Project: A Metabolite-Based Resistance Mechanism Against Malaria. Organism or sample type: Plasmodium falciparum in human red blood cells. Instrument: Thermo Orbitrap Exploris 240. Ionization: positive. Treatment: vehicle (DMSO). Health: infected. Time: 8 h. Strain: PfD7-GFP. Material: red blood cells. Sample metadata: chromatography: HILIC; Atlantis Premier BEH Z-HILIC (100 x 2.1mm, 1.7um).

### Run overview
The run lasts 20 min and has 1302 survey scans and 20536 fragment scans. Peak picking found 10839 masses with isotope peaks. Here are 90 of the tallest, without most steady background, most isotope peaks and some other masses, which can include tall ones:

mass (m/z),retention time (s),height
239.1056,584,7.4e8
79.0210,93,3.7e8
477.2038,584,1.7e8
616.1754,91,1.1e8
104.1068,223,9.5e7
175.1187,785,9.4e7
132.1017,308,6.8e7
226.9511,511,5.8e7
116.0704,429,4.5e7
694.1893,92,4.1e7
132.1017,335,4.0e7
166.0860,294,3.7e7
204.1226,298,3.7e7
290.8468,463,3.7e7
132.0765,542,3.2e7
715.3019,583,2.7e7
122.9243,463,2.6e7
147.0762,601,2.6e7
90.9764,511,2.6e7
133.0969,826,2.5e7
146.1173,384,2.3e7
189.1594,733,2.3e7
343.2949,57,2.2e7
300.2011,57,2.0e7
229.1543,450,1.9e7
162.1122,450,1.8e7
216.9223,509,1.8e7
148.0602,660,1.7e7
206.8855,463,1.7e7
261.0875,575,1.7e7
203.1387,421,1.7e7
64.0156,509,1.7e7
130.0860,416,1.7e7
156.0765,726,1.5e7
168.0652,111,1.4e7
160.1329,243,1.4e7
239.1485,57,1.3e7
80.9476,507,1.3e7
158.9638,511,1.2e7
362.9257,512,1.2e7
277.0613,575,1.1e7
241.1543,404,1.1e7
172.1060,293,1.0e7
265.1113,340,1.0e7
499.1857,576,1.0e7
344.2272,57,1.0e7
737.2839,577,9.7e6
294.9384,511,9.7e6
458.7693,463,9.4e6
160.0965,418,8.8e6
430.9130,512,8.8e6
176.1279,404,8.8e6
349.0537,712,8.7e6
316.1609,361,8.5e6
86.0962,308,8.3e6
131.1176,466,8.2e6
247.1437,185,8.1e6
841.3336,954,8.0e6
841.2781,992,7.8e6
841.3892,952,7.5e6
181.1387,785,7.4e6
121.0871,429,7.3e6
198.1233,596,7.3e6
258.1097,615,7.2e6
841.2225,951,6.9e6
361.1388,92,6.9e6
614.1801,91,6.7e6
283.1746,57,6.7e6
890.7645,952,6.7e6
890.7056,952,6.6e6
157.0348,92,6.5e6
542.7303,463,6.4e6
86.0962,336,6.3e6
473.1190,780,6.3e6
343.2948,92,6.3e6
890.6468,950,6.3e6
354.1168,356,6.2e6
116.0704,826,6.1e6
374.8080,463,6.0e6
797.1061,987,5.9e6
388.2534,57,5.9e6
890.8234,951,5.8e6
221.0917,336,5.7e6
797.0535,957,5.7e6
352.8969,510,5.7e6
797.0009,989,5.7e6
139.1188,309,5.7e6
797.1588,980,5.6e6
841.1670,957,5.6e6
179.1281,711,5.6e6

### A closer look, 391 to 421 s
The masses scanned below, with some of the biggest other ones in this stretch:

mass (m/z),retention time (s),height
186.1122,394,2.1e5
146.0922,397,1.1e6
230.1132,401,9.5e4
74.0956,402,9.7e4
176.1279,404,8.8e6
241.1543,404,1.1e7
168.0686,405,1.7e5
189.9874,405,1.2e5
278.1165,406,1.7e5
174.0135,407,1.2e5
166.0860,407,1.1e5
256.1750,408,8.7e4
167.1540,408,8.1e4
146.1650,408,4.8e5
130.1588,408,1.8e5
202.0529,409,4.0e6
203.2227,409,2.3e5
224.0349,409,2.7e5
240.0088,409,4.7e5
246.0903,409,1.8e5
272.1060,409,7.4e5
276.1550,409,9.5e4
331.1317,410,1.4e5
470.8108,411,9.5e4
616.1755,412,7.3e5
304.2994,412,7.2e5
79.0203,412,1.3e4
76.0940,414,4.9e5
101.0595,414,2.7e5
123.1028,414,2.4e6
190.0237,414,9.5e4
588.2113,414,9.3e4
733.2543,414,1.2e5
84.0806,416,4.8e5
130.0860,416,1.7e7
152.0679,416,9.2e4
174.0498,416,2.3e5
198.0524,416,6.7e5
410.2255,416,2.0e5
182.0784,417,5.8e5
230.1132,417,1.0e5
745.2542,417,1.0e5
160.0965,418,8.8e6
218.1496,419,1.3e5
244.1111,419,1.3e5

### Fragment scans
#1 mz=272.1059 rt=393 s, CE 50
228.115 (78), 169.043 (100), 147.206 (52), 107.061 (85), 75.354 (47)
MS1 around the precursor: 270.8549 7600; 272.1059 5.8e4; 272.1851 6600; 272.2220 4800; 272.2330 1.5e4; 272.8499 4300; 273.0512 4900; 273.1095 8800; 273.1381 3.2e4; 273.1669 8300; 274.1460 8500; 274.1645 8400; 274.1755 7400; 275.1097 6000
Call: Ion formula C11H18N3O3S+; adduct and structure open. A better scan would help confirm this.
Peaks:
  169.043 C7H9N2OS+
  107.061 C6H7N2+

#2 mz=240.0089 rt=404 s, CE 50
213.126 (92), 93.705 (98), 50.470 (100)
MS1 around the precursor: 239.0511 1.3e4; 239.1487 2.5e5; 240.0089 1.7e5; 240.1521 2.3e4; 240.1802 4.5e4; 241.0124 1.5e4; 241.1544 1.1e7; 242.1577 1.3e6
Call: Ion formula C8H11KNO3S+; adduct and structure open. Another ion of the same compound would help confirm this. Much of the strong signal is not assigned to this ion.

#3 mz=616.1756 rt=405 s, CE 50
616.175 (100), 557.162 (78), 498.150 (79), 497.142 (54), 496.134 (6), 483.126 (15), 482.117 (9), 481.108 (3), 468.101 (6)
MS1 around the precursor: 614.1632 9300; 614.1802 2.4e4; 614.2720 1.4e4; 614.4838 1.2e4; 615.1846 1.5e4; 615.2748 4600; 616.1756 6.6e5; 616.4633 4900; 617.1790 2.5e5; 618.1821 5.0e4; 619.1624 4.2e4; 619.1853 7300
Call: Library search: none. Ranked ion formulas (unconfirmed): C28H30N3O13+, score 0.17.

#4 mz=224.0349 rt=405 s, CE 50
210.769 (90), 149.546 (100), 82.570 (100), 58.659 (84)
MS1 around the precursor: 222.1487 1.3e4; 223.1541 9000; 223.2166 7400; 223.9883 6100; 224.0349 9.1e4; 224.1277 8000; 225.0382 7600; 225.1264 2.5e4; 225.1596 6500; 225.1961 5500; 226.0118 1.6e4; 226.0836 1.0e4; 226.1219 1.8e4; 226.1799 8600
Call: Appears at about the same time as scan 2, and the two masses fit one molecule, C8H11NO3S, as [M+K]+ there and [M+Na]+ here. That would make the ion C8H11NNaO3S+.

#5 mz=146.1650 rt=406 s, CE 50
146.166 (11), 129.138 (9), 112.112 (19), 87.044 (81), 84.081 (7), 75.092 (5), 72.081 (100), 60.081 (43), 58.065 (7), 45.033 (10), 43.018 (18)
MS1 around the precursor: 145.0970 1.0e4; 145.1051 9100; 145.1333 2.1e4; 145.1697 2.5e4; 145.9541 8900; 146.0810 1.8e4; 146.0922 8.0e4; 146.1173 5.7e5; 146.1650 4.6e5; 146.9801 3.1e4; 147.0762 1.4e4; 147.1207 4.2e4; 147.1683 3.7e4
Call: Likely spermidine, NCCCCNCCCN (C7H19N3, [M+H]+). The spectrum may be mixed.
Peaks:
  146.166 precursor
  129.138 C7H17N2+ (loss of NH3)
  75.092 C3H11N2+ (loss of C4H9N)
  72.081 C4H10N+ (loss of C3H10N2)
  60.081 C3H10N+ (loss of C4H10N2)
  58.065 C3H8N+ (loss of C4H12N2)
Ranked candidates for C7H19N3 [M+H]+:
  spermidine, NCCCCNCCCN (75%)
  something else (25%)

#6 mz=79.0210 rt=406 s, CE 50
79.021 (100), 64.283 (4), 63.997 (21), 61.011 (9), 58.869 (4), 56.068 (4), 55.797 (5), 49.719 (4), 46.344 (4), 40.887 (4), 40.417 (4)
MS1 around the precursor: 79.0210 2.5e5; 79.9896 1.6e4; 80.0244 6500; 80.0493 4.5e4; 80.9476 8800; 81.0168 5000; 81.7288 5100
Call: [M+H]+ of C2H6OS; probably Dimethyl sulfoxide, C[S+](C)[O-] or a near isomer.

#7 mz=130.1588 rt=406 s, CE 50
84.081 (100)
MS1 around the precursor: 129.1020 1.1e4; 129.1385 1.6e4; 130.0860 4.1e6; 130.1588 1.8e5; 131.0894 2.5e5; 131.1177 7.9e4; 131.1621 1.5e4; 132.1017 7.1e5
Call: Tentative composition C8H20N+. Much of the strong signal is not assigned to this ion. The spectrum may be mixed.

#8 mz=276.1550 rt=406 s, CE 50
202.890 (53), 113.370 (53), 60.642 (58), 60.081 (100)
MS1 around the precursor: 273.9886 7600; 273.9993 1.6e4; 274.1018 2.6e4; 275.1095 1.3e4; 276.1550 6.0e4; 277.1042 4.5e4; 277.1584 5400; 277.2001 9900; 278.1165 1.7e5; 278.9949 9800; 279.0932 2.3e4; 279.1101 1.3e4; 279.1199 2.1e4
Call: Tentative composition C11H22N3O5+. A better scan would help confirm this. Much of the strong signal is not assigned to this ion.

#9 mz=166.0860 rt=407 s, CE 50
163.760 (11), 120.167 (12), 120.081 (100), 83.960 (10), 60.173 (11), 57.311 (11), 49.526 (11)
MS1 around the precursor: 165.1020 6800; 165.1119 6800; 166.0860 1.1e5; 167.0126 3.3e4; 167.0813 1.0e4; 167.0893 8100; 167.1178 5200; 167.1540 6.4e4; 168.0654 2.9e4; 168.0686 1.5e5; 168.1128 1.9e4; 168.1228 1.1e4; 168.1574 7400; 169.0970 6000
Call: Likely formula C9H11NO2 ([M+H]+, ion C9H12NO2+). A better scan would help confirm this.
Peaks:
  120.081 C8H10N+ (loss of CH2O2)
Ranked candidates for C9H11NO2 [M+H]+:
  Phenylalanine, NC(Cc1ccccc1)C(=O)O (10%)
  something else (90%)

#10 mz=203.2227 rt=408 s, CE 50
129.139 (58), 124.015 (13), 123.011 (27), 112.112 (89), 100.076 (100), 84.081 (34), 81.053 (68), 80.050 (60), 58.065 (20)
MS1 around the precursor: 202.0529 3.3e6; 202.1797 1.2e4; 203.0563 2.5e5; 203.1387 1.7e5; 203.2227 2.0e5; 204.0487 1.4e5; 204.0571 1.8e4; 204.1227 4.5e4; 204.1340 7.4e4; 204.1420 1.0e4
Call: Ion formula C10H27N4+; adduct and structure open. The spectrum may be mixed.

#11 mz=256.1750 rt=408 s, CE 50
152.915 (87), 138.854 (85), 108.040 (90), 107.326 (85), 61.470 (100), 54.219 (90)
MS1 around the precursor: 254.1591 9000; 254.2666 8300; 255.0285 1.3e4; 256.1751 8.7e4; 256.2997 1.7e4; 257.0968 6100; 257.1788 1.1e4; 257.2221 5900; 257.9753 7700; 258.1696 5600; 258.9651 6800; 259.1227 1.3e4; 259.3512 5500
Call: Ion formula C10H26NO6+; adduct and structure open. Another ion of the same compound would help confirm this. Much of the strong signal is not assigned to this ion.

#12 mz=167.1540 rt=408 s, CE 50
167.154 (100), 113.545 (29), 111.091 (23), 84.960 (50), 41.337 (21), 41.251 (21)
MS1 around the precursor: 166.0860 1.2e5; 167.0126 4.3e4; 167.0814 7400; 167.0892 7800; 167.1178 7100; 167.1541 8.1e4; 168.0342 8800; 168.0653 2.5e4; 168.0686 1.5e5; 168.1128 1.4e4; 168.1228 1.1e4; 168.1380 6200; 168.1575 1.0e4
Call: Tentative composition C10H19N2+. Another ion of the same compound would help confirm this.

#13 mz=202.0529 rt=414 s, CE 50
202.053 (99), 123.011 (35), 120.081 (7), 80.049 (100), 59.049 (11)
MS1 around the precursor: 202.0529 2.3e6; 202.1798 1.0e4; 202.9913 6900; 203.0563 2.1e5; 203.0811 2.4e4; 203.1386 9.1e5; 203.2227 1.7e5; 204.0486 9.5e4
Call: Elutes with scan 2, and the two masses fit one molecule, C8H11NO3S, as [M+K]+ there and [M+H]+ here. The ion is then C8H12NO3S+.
Peaks:
  202.053 precursor
  123.011 C3H7O3S+ (loss of C5H5N)
  120.081 C8H10N+ (loss of H2O3S)
  80.049 C5H6N+
  59.049 C3H7O+
Ranked candidates for C8H11NO3S [M+H]+:
  3-pyridin-1-ium-1-ylpropane-1-sulfonic acid, O=S(=O)([O-])CCC[n+]1ccccc1 (15%)
  something else (85%)

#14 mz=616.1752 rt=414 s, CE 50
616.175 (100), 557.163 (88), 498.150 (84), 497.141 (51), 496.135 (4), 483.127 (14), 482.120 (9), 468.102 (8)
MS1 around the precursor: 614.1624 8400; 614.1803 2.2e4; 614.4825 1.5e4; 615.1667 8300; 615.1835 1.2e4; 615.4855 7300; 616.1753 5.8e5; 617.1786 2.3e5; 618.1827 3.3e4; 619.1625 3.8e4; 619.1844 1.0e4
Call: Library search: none. Ranked ion formulas (unconfirmed): C24H36NNaO14P+, score 0.28.

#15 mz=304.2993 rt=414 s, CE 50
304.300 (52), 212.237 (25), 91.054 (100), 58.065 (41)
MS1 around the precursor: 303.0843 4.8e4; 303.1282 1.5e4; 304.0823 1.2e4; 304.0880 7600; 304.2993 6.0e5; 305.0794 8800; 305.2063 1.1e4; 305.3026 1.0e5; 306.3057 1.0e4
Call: Ion formula C21H38N+; adduct and structure open. Class: Benzene and substituted derivatives.
Peaks:
  304.300 precursor
  212.237 C14H30N+ (loss of C7H8)
  91.054 C7H7+
  58.065 C3H8N+

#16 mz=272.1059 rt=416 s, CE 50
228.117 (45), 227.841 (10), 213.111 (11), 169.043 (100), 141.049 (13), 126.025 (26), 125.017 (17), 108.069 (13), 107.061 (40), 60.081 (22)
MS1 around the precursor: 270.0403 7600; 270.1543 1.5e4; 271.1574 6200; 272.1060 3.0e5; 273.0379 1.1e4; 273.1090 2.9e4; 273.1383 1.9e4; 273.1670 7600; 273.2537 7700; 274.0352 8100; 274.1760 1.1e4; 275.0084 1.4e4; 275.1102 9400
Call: Ion formula C11H18N3O3S+; adduct and structure open. Class: Carboxylic acids and derivatives.
Peaks:
  228.117 C10H18N3OS+ (loss of CO2)
  213.111 C9H15N3O3+•
  169.043 C7H9N2OS+
  141.049 C6H9N2S+
  126.025 C5H6N2S+•
  125.017 C5H5N2S+
  108.069 C6H8N2+•
  107.061 C6H7N2+
  60.081 C3H10N+

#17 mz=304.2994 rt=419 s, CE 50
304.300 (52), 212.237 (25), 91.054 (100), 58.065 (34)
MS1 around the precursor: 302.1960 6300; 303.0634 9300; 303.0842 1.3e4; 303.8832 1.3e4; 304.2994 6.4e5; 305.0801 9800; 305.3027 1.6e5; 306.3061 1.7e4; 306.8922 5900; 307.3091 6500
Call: [M]+ of C21H38N: Benzododecinium, CCCCCCCCCCCC[N+](C)(C)Cc1ccccc1, or an isomer much like it. Class: Benzene and substituted derivatives.
Peaks:
  304.300 precursor
  212.237 C14H30N+ (loss of C7H8)
  91.054 C7H7+
  58.065 C3H8N+

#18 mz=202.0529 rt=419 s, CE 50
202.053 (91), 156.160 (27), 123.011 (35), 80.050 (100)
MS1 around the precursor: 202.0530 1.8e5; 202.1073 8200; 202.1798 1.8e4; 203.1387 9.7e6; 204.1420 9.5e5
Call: This mass peaks at the same time as that of scan 2, and the two masses fit one molecule, C8H11NO3S, as [M+K]+ there and [M+H]+ here. So this ion is probably C8H12NO3S+.
Peaks:
  202.053 precursor
  123.011 C3H7O3S+ (loss of C5H5N)
  80.050 C5H6N+
Ranked candidates for C8H11NO3S [M+H]+:
  3-pyridin-1-ium-1-ylpropane-1-sulfonic acid, O=S(=O)([O-])CCC[n+]1ccccc1 (26%)
  something else (74%)

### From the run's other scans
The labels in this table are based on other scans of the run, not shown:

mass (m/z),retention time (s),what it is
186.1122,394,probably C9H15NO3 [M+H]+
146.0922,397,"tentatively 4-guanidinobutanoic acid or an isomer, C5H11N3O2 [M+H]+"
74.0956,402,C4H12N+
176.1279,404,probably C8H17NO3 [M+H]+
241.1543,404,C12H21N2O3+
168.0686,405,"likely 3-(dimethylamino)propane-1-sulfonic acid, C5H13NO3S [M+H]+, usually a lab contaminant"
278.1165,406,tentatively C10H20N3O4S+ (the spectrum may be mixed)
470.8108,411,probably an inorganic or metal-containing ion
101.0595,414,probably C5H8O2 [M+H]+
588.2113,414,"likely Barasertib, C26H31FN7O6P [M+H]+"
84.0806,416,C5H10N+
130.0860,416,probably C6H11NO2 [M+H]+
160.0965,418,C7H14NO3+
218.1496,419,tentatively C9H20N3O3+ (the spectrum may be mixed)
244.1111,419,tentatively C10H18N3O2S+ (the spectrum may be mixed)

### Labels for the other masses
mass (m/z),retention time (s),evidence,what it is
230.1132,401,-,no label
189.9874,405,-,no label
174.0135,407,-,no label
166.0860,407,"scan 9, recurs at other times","probably C9H11NO2 [M+H]+ (perhaps background, or a peak's tail)"
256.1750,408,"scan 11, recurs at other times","probably C10H26NO6+ (the spectrum may be mixed) (perhaps background, or a peak's tail)"
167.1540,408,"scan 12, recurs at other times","tentatively C10H19N2+ (perhaps background, or a peak's tail)"
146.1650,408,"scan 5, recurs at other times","likely spermidine, C7H19N3 [M+H]+ (the spectrum may be mixed) (perhaps background, or a peak's tail)"
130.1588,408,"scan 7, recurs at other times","tentatively C8H20N+ (the spectrum may be mixed) (perhaps background, or a peak's tail)"
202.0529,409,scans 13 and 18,"C8H12NO3S+, which with 224.0349 and 240.0088 fits [M+H]+ of C8H11NO3S"
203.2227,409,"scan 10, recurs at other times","probably C10H27N4+ (the spectrum may be mixed) (perhaps background, or a peak's tail)"
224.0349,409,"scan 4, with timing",probably [M+Na]+ of the molecule that gives 202.0529 (C8H11NO3S)
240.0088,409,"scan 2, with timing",probably [M+K]+ of the molecule that gives 202.0529 (C8H11NO3S)
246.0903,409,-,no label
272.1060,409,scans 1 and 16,probably C11H18N3O3S+
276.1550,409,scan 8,tentatively C11H22N3O5+ (the spectrum may be mixed)
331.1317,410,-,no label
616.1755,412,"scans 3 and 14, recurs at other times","no label (perhaps background, or a peak's tail)"
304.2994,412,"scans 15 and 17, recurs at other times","Benzododecinium or an isomer, C21H38N [M]+, usually a lab contaminant (perhaps background, or a peak's tail)"
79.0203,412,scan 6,"likely Dimethyl sulfoxide or an isomer, C2H6OS [M+H]+, usually a lab contaminant"
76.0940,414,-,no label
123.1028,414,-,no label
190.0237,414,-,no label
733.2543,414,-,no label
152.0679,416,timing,probably [M+Na]+ of the molecule that gives 130.0860 (C6H11NO2)
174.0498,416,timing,probably [M+2Na-H]+ of the molecule that gives 130.0860 (C6H11NO2)
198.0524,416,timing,probably [M+K]+ of the molecule that gives 160.0965 (C7H13NO3)
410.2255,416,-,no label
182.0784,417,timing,probably [M+Na]+ of the molecule that gives 160.0965 (C7H13NO3)
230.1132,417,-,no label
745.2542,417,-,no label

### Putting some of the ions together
- At 409 s, 3 masses probably come from one molecule, C8H11NO3S: 202.0529 [M+H]+, 224.0349 [M+Na]+ and 240.0088 [M+K]+.
- At 416 s, 3 masses probably come from one molecule, C6H11NO2: 130.0860 [M+H]+, 152.0679 [M+Na]+ and 174.0498 [M+2Na-H]+.
- At 418 s, 3 masses probably come from one molecule, C7H13NO3: 160.0965 [M+H]+, 182.0784 [M+Na]+ and 198.0524 [M+K]+.